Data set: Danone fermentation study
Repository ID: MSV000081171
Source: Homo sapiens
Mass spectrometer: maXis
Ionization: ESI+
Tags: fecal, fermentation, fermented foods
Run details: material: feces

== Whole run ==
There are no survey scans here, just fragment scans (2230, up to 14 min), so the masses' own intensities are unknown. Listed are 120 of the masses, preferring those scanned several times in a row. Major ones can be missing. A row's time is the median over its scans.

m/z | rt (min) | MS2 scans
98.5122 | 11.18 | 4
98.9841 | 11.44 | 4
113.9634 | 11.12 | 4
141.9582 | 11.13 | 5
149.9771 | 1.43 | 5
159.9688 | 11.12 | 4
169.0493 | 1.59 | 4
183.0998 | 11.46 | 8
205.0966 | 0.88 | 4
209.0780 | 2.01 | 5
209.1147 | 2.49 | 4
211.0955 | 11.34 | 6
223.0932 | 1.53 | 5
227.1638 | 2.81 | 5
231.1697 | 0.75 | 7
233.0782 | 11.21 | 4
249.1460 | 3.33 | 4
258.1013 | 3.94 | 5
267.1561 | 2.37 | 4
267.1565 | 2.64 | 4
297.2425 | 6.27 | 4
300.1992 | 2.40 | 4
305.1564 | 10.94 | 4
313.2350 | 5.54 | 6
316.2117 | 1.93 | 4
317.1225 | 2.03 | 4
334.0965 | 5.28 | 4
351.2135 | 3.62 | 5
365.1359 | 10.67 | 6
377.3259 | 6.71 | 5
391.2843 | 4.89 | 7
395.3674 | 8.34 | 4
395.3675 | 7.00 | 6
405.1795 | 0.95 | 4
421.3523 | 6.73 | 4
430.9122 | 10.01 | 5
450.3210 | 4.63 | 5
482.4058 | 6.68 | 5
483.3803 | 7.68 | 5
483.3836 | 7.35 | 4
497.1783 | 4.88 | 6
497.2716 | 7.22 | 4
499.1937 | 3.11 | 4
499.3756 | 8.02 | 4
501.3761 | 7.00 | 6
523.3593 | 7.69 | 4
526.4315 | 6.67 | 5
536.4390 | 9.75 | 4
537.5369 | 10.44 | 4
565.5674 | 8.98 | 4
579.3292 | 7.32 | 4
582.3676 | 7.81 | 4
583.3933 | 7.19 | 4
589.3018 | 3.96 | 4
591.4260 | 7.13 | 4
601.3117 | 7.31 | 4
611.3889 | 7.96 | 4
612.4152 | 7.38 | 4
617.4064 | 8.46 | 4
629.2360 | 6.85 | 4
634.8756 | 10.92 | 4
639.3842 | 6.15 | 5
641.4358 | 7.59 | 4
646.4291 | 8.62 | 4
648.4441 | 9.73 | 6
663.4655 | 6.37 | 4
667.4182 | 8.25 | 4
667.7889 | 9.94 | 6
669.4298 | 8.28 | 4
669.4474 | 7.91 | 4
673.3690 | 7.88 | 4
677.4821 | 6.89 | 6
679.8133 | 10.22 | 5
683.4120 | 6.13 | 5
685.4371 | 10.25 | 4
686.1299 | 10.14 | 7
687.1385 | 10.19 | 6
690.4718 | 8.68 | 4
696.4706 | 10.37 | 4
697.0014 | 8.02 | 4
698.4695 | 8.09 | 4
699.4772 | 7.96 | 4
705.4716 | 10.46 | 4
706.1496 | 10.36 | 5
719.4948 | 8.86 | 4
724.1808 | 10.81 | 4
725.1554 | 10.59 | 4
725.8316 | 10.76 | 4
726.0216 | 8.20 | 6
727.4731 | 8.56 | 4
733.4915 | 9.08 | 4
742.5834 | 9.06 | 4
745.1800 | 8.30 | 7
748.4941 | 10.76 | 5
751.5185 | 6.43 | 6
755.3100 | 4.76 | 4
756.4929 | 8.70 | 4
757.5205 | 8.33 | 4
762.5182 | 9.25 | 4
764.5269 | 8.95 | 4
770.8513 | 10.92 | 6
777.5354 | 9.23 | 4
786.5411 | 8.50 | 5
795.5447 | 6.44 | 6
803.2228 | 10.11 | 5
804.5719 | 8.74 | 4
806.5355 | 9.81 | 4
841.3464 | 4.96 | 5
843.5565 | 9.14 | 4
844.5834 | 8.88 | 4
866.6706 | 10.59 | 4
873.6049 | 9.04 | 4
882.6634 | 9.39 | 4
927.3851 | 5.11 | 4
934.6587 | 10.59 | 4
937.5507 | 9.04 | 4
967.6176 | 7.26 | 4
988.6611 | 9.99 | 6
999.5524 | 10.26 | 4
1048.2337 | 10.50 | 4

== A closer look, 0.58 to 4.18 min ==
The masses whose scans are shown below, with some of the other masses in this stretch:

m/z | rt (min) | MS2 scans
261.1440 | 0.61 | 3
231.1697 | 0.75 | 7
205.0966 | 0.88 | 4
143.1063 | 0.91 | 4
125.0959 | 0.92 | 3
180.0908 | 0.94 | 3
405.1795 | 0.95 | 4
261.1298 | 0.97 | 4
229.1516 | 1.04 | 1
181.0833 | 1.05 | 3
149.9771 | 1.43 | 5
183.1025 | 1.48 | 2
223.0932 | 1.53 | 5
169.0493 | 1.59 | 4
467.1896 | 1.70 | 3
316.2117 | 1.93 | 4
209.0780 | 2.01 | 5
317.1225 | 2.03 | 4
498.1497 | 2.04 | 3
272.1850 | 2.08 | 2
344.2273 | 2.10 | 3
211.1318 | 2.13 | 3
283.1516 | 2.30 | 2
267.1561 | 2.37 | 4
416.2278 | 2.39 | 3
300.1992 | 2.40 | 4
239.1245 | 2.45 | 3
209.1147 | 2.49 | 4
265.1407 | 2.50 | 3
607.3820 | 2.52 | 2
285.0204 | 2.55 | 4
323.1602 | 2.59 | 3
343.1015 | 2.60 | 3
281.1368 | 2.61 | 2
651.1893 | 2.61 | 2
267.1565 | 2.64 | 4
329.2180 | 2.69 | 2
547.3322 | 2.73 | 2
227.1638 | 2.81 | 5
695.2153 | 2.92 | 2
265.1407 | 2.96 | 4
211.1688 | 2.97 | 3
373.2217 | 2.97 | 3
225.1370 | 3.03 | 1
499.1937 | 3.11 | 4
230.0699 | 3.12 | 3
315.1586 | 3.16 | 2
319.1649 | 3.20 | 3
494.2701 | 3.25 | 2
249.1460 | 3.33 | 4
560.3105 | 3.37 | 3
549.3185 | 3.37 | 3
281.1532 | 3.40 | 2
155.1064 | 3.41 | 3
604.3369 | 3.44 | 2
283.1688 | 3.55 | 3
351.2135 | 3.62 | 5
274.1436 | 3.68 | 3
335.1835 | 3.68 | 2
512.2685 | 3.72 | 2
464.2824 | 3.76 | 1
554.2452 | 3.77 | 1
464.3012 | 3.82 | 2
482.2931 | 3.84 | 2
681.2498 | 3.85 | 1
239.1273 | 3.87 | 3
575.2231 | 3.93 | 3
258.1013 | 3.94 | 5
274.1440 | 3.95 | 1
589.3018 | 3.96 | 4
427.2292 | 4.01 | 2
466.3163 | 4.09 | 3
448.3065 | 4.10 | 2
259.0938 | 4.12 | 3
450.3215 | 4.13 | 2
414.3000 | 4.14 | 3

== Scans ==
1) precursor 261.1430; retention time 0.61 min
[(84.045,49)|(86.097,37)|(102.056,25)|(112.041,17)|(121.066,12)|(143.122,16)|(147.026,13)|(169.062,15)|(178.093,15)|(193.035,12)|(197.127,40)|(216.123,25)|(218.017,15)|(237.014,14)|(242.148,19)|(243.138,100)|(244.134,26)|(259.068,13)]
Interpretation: Mass differences fit CH3NO to 216.123, CH2O2 + H2O to 197.127. Formula: undetermined. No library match.

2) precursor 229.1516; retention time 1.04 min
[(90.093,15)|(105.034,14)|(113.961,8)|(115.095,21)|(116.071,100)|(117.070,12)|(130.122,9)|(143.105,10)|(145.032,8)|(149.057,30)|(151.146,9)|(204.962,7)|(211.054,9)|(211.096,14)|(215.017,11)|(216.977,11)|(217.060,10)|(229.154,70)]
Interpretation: Fragments with one fitting formula: 130.122 C7H16NO+. Formula: undetermined. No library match.

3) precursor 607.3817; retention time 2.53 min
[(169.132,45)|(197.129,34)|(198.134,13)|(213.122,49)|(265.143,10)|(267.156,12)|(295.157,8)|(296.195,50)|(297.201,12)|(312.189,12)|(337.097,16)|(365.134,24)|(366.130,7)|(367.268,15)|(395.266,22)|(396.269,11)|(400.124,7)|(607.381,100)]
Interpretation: Likely formula C30H50N6O7 ([M+H]+, ion C30H51N6O7+). Estimated probability 0.75.
Candidates for C30H50N6O7 [M+H]+, with the chance of each: CC(C)C(NC(=O)C1CCCN1)C(=O)NC(C(=O)NC(C(=O)N1CCCC1C(=O)N1CCCC1C(=O)O)C(C)C)C(C)C: 0.39 | something else: 0.61
Peaks: 197.129: C10H17N2O2+ | 265.143: C15H21O4+ | 267.156: C11H19N6O2+ | 295.157: C19H21NO2+• | 297.201: C12H29N2O6+ | 365.134: C17H21N2O7+ | 366.130: C16H20N3O7+ | 607.381: precursor

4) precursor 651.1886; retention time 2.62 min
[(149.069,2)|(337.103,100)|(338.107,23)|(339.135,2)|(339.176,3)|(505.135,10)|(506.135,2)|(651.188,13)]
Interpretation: Best ion formula, uncertain: C28H36NaO16+. This ion alone may not settle the call. Estimated probability 0.81.
Peaks: 337.103: C18H18NaO5+ | 505.135: C24H25O12+ | 651.188: precursor

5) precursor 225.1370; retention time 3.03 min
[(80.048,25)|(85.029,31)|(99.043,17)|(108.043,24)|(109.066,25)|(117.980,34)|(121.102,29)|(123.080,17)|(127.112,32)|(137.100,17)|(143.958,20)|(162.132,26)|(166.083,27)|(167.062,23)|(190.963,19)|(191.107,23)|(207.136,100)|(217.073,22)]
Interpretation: Formula: undetermined. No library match.

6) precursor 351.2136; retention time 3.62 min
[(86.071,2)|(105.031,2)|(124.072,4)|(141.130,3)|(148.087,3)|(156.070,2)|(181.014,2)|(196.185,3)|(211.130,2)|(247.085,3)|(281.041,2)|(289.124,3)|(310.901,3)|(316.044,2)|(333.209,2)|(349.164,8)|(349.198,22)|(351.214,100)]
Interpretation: Best ion formula, uncertain: C18H32NaO5+. This scan alone may not settle the call.

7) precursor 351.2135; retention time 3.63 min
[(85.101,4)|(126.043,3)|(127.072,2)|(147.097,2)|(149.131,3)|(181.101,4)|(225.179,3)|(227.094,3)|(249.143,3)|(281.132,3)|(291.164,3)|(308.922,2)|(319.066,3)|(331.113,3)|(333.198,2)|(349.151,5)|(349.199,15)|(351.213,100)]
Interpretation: Best ion formula, uncertain: C18H32NaO5+. This scan alone may not settle the call.

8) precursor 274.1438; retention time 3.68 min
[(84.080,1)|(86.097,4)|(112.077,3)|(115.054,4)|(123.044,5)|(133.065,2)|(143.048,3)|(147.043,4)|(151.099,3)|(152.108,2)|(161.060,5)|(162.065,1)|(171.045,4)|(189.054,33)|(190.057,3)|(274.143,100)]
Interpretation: [M+H]+ of C16H19NO3; best candidate, uncertain: O=C(C=CC=Cc1ccc(O)c(O)c1)N1CCCCC1. Estimated probability 0.65.
Candidates for C16H19NO3 [M+H]+, with the chance of each: O=C(C=CC=Cc1ccc(O)c(O)c1)N1CCCCC1: 0.65 | O=C(C=CC=Cc1cccc(O)c1O)N1CCCCC1 (in silico): 0.03 | something else: 0.32
Peaks: 86.097: C5H12N+ | 115.054: C9H7+ | 123.044: C7H7O2+ | 133.065: C9H9O+ | 147.043: C9H7O2+ | 161.060: C10H9O2+ | 171.045: C11H7O2+ | 189.054: C11H9O3+ | 274.143: precursor

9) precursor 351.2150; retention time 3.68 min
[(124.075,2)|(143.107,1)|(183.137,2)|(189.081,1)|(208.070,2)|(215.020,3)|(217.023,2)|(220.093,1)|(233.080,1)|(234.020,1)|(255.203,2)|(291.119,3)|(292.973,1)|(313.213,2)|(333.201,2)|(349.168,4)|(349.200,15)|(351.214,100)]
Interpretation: Best ion formula, uncertain: C18H32NaO5+. This scan alone may not settle the call.

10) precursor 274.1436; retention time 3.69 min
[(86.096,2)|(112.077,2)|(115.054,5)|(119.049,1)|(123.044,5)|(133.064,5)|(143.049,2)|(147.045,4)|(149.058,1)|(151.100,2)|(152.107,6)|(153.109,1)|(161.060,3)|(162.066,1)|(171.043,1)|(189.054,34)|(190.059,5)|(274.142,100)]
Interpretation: [M+H]+ of C16H19NO3; best candidate, uncertain: O=C(C=CC=Cc1ccc(O)c(O)c1)N1CCCCC1. Estimated probability 0.63.
Candidates for C16H19NO3 [M+H]+, with the chance of each: O=C(C=CC=Cc1ccc(O)c(O)c1)N1CCCCC1: 0.63 | O=C(C=CC=Cc1cccc(O)c1O)N1CCCCC1 (in silico): 0.03 | something else: 0.34
Peaks: 86.096: C5H12N+ | 115.054: C9H7+ | 123.044: C7H7O2+ | 133.064: C9H9O+ | 143.049: C10H7O+ | 147.045: C9H7O2+ | 152.107: C9H14NO+ | 161.060: C10H9O2+ | 189.054: C11H9O3+ | 274.142: precursor

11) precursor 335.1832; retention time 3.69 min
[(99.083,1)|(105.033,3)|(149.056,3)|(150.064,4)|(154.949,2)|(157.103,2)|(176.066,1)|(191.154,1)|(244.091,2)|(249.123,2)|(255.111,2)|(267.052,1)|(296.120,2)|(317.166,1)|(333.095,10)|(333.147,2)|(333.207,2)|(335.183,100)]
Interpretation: Best ion formula, uncertain: C17H28NaO5+. This ion alone may not settle the call.

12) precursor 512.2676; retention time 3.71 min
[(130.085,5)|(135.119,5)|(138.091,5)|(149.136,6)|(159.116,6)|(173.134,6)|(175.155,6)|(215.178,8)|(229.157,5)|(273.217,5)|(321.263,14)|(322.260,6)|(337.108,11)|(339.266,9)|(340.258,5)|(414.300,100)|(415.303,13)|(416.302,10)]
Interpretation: Likely formula C26H41NO7S ([M+H]+, ion C26H42NO7S+). Estimated probability 0.78. Class: Steroids and steroid derivatives.
Peaks: 138.091: C8H12NO+ | 159.116: C12H15+ | 215.178: C16H23+ | 321.263: C17H37O5+ | 322.260: C16H36NO5+ | 414.300: C26H40NO3+

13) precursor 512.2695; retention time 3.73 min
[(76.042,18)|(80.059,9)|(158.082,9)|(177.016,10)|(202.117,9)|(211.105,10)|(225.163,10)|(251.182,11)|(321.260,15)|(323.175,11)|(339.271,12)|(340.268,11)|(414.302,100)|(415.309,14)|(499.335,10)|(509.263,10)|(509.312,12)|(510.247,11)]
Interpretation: Best ion formula, uncertain: C26H42NO7S+. This scan alone may not settle the call.

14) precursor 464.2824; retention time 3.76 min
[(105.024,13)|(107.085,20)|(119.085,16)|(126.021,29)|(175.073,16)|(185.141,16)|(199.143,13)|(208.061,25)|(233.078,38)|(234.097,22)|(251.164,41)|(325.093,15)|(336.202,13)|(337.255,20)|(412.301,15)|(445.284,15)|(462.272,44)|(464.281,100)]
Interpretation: Fragments with one fitting formula: 119.085 C9H11+, 107.085 C8H11+. Formula: undetermined. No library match.

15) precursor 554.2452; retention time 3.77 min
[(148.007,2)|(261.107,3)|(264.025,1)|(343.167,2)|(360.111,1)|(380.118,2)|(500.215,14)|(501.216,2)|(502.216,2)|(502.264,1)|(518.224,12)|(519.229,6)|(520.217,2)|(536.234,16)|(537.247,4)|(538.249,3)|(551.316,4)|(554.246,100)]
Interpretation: Mass differences fit H2O to 536.234, 2 H2O to 518.224. Formula: undetermined. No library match.

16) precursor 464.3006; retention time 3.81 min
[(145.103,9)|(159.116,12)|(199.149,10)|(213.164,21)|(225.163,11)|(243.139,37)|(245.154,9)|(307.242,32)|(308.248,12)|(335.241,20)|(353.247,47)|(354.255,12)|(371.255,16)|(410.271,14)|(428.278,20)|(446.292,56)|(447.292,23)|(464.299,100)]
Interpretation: Likely formula C26H41NO6 ([M+H]+, ion C26H42NO6+). Estimated probability 0.91. Class: Steroids and steroid derivatives.
Candidates for C26H41NO6 [M+H]+, with the chance of each: CC(CCC(=O)NCC(=O)O)C1CCC2C3C(O)CC4CC(O)CCC4(C)C3CC(=O)C12C (in silico): 0.15 | something else: 0.85
Peaks: 159.116: C12H15+ | 213.164: C16H21+ | 225.163: C17H21+ | 307.242: C23H31+ | 353.247: C24H33O2+ | 354.255: C24H34O2+• | 428.278: C26H38NO4+ | 446.292: C26H40NO5+ | 464.299: precursor

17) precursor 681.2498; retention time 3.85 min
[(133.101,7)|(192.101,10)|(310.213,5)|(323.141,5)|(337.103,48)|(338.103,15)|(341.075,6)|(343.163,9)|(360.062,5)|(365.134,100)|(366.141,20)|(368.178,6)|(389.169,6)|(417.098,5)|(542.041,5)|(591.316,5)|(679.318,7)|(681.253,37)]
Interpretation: Best ion formula, uncertain: C34H42NaO13+. This ion alone may not settle the call. Estimated probability 0.73.
Peaks: 133.101: C10H13+ | 323.141: C22H20NaO+ | 337.103: C18H18NaO5+ | 365.134: C20H22NaO5+ | 366.141: C29H18+• | 681.253: precursor

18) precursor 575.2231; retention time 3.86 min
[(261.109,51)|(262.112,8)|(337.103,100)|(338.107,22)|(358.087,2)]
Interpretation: Best ion formula, uncertain: C31H36NaO9+. Estimated probability 0.60.
Peaks: 261.109: C13H18NaO4+ | 337.103: C18H18NaO5+

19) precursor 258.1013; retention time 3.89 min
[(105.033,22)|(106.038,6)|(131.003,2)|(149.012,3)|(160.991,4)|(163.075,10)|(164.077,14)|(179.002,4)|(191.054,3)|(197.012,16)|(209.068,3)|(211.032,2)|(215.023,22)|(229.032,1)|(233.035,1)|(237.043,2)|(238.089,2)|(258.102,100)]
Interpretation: Likely calcium adduct ion: CaC10H20NO4+. Estimated probability 0.52.

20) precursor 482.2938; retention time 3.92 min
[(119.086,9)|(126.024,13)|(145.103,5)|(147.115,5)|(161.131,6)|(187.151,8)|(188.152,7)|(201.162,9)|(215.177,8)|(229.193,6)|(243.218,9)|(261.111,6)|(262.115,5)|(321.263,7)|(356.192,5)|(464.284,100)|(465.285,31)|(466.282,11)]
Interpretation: Mass differences fit H2O to 464.284. Fragments with one fitting formula: 119.086 C9H11+. Formula: undetermined. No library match.

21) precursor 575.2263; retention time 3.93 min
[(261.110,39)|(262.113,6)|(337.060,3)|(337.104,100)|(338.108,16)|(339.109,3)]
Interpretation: Best ion formula, uncertain: C31H36NaO9+. Estimated probability 0.60.
Peaks: 261.110: C13H18NaO4+ | 337.104: C18H18NaO5+

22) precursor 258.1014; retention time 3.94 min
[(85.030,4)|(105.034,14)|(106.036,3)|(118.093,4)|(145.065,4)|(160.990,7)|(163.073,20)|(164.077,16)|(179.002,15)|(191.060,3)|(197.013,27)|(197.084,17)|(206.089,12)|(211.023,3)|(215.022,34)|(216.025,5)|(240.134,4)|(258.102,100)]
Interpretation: Formula: undetermined. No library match.

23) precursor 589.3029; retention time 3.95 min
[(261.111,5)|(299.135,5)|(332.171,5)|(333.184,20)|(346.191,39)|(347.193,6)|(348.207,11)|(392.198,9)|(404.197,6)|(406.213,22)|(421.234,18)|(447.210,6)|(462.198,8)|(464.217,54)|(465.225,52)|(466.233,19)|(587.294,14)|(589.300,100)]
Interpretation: Likely formula C33H40N4O6 ([M+H]+, ion C33H41N4O6+). Estimated probability 0.82. Class: Tetrapyrroles and derivatives.
Candidates for C33H40N4O6 [M+H]+, with the chance of each: CC=C1C(=CC2=NC(=Cc3[nH]c(CC4NC(=O)C(CC)=C4C)c(C)c3CCC(=O)O)C(CCC(=O)O)=C2C)NC(=O)C1C (in silico): 0.10 | something else: 0.90
Peaks: 299.135: C12H19N4O5+ | 333.184: C23H25O2+ | 346.191: C22H24N3O+ | 348.207: C22H26N3O+ | 404.197: C24H26N3O3+ | 406.213: C24H28N3O3+ | 421.234: C22H33N2O6+ | 464.217: C26H30N3O5+ | 465.225: C26H31N3O5+• | 466.233: C26H32N3O5+

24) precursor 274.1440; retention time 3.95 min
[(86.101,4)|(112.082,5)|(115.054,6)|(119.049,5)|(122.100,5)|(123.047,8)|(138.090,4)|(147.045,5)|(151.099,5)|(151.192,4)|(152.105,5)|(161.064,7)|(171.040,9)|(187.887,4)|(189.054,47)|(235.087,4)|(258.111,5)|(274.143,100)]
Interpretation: Likely formula C16H19NO3 ([M+H]+, ion C16H20NO3+). Estimated probability 0.82.
Candidates for C16H19NO3 [M+H]+, with the chance of each: O=C(C=CC=Cc1ccc(O)c(O)c1)N1CCCCC1: 0.21 | something else: 0.79
Peaks: 115.054: C9H7+ | 119.049: C8H7O+ | 138.090: C8H12NO+ | 189.054: C11H9O3+ | 258.111: C15H16NO3+ | 274.143: precursor

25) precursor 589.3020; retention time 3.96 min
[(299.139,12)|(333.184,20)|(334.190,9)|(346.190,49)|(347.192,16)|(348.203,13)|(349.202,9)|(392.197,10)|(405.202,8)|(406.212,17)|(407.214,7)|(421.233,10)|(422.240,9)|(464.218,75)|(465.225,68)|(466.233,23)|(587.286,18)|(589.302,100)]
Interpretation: Likely formula C33H40N4O6 ([M+H]+, ion C33H41N4O6+). Estimated probability 0.83. Class: Tetrapyrroles and derivatives.
Candidates for C33H40N4O6 [M+H]+, with the chance of each: CC=C1C(=CC2=NC(=Cc3[nH]c(CC4NC(=O)C(CC)=C4C)c(C)c3CCC(=O)O)C(CCC(=O)O)=C2C)NC(=O)C1C (in silico): 0.13 | something else: 0.87
Peaks: 299.139: C17H19N2O3+ | 333.184: C23H25O2+ | 346.190: C22H24N3O+ | 348.203: C19H28N2O4+• | 349.202: C21H25N4O+ | 392.197: C23H26N3O3+ | 405.202: C21H29N2O6+ | 406.212: C24H28N3O3+ | 421.233: C22H33N2O6+ | 422.240: C22H34N2O6+• | 464.218: C26H30N3O5+ | 466.233: C26H32N3O5+ | 589.302: precursor

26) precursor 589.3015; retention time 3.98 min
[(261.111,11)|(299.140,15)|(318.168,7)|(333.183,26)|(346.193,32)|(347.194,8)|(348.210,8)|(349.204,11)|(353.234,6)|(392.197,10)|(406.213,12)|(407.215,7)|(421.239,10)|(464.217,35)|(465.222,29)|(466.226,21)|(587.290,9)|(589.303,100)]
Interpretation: Best ion formula, uncertain: C33H41N4O6+. This scan alone may not settle the call. Estimated probability 0.78.
Peaks: 261.111: C15H17O4+ | 299.140: C20H17N3+• | 318.168: C16H22N4O3+• | 333.183: C21H23N3O+• | 346.193: C24H26O2+• | 348.210: C24H28O2+• | 349.204: C23H27NO2+• | 392.197: C23H26N3O3+ | 406.213: C24H28N3O3+ | 421.239: C28H29N4+ | 464.217: C26H30N3O5+ | 466.226: C30H30N2O3+• | 589.303: precursor

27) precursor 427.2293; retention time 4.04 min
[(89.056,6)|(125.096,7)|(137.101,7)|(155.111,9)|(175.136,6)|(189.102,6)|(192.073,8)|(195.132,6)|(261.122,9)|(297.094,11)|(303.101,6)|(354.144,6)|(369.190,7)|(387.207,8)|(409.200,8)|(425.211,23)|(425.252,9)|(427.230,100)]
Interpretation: The ion is C20H36NaO8+. This ion alone may not settle the call.

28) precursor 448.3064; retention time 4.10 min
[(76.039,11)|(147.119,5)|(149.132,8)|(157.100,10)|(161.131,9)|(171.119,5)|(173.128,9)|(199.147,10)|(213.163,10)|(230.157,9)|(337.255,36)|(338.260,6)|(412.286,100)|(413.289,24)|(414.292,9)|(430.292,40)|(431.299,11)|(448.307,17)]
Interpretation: The ion is C26H42NO5+. Estimated probability 0.98. Class: Steroids and steroid derivatives. This scan alone may not settle the call.
Peaks: 76.039: C2H6NO2+ | 149.132: C11H17+ | 157.100: C12H13+ | 213.163: C16H21+ | 412.286: C26H38NO3+ | 448.307: precursor

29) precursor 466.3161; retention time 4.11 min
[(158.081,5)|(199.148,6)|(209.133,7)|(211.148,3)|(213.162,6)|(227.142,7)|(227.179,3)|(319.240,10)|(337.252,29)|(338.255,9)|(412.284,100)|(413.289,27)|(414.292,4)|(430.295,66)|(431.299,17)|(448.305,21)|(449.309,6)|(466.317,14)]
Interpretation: C26H43NO6, seen as [M+H]+. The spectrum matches glycocholic acid, CC(CCC(=O)NCC(=O)O)C1CCC2C3C(O)CC4CC(O)CCC4(C)C3CC(O)C12C (MSI level 2). Belongs to Lipids and lipid-like molecules > Steroids and steroid derivatives.
Peaks: 158.081: C7H12NO3+ (*C(C)CCC(=O)NCC(=O)O) | 199.148: C15H19+ | 209.133: C16H17+ | 211.148: C16H19+ | 227.179: C17H23+ | 337.252: C24H33O+ | 412.284: C26H38NO3+ | 430.295: C26H40NO4+ | 448.305: C26H42NO5+ | 466.317: precursor

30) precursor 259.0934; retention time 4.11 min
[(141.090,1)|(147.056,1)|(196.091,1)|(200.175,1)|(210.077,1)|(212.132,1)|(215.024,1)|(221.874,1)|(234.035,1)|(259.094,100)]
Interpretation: Best ion formula, uncertain: C13H16NaO4+. This scan alone may not settle the call.

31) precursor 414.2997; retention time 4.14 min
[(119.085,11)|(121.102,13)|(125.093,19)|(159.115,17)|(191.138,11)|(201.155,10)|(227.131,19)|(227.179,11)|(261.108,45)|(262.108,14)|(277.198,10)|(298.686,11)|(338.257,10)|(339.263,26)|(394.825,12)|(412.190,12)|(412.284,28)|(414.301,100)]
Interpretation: Best ion formula, uncertain: C26H40NO3+. This scan alone may not settle the call.

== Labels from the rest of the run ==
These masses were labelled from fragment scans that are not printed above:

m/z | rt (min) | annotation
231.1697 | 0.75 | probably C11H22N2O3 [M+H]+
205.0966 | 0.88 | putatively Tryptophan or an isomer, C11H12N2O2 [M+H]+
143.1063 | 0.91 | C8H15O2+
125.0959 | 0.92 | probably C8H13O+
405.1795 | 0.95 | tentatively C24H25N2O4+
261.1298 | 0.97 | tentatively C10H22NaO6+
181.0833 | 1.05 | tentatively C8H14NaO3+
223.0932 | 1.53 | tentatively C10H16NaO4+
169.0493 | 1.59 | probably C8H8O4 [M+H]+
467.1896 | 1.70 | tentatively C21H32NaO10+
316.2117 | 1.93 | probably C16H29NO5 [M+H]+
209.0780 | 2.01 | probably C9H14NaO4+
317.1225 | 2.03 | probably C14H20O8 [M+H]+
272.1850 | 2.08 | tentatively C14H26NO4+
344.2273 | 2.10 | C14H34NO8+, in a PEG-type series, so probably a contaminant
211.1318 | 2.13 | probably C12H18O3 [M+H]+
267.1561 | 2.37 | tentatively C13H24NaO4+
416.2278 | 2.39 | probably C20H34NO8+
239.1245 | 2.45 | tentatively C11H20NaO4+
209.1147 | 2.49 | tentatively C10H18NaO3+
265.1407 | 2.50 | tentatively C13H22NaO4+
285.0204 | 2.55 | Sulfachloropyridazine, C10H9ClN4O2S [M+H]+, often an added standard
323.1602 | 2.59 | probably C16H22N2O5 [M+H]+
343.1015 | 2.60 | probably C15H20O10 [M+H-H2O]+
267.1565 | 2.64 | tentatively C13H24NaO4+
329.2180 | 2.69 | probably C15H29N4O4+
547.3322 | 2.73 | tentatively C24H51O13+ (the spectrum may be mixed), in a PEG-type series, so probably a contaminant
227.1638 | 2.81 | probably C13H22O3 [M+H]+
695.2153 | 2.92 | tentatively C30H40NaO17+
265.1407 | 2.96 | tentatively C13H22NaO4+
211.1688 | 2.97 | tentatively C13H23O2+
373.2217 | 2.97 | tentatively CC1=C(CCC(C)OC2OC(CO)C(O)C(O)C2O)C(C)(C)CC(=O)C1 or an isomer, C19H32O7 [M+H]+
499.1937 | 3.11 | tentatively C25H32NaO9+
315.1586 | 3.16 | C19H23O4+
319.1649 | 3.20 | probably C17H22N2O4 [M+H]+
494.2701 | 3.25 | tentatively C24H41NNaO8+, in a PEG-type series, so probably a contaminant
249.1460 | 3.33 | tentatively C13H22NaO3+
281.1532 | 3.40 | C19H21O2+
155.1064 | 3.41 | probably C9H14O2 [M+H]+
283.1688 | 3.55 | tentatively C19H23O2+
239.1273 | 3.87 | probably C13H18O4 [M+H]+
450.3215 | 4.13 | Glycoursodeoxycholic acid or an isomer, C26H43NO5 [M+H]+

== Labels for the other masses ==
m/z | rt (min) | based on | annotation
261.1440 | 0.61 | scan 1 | unlabelled
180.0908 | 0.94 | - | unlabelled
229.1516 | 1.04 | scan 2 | unlabelled
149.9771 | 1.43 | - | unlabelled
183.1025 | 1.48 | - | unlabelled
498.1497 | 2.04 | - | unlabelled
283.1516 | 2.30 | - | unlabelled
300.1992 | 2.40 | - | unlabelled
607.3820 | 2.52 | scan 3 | probably C30H50N6O7 [M+H]+
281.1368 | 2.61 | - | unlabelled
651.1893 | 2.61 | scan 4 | tentatively C28H36NaO16+
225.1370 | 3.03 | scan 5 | unlabelled
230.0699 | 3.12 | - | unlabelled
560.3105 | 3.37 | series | probably a PEG-type polymer or detergent, in a series 44.026 Da apart in neutral mass
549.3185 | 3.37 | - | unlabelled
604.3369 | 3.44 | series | probably a PEG-type polymer or detergent, in a series 44.026 Da apart in neutral mass
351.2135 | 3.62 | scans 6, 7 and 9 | tentatively C18H32NaO5+
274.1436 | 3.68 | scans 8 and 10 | tentatively O=C(C=CC=Cc1ccc(O)c(O)c1)N1CCCCC1, C16H19NO3 [M+H]+
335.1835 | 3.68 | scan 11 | tentatively C17H28NaO5+
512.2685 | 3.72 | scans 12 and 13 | probably C26H41NO7S [M+H]+
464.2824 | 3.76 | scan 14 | unlabelled
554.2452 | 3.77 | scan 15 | unlabelled
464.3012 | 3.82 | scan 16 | probably C26H41NO6 [M+H]+
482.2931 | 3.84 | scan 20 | unlabelled
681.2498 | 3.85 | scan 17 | tentatively C34H42NaO13+
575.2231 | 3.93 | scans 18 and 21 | tentatively C31H36NaO9+
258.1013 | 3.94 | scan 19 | probably a calcium adduct ion
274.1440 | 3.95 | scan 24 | probably C16H19NO3 [M+H]+
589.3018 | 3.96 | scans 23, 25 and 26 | probably C33H40N4O6 [M+H]+
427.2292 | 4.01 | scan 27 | probably C20H36NaO8+
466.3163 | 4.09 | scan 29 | putatively glycocholic acid, C26H43NO6 [M+H]+
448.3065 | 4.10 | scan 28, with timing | probably [M+H-H2O]+ of the molecule that gives 466.3163 (putatively glycocholic acid)
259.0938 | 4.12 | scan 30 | tentatively C13H16NaO4+
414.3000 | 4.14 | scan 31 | tentatively C26H40NO3+

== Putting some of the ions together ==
- At 4.09 min, 2 masses probably come from one molecule, putatively glycocholic acid (C26H43NO6): 466.3163 [M+H]+ and 448.3065 [M+H-H2O]+.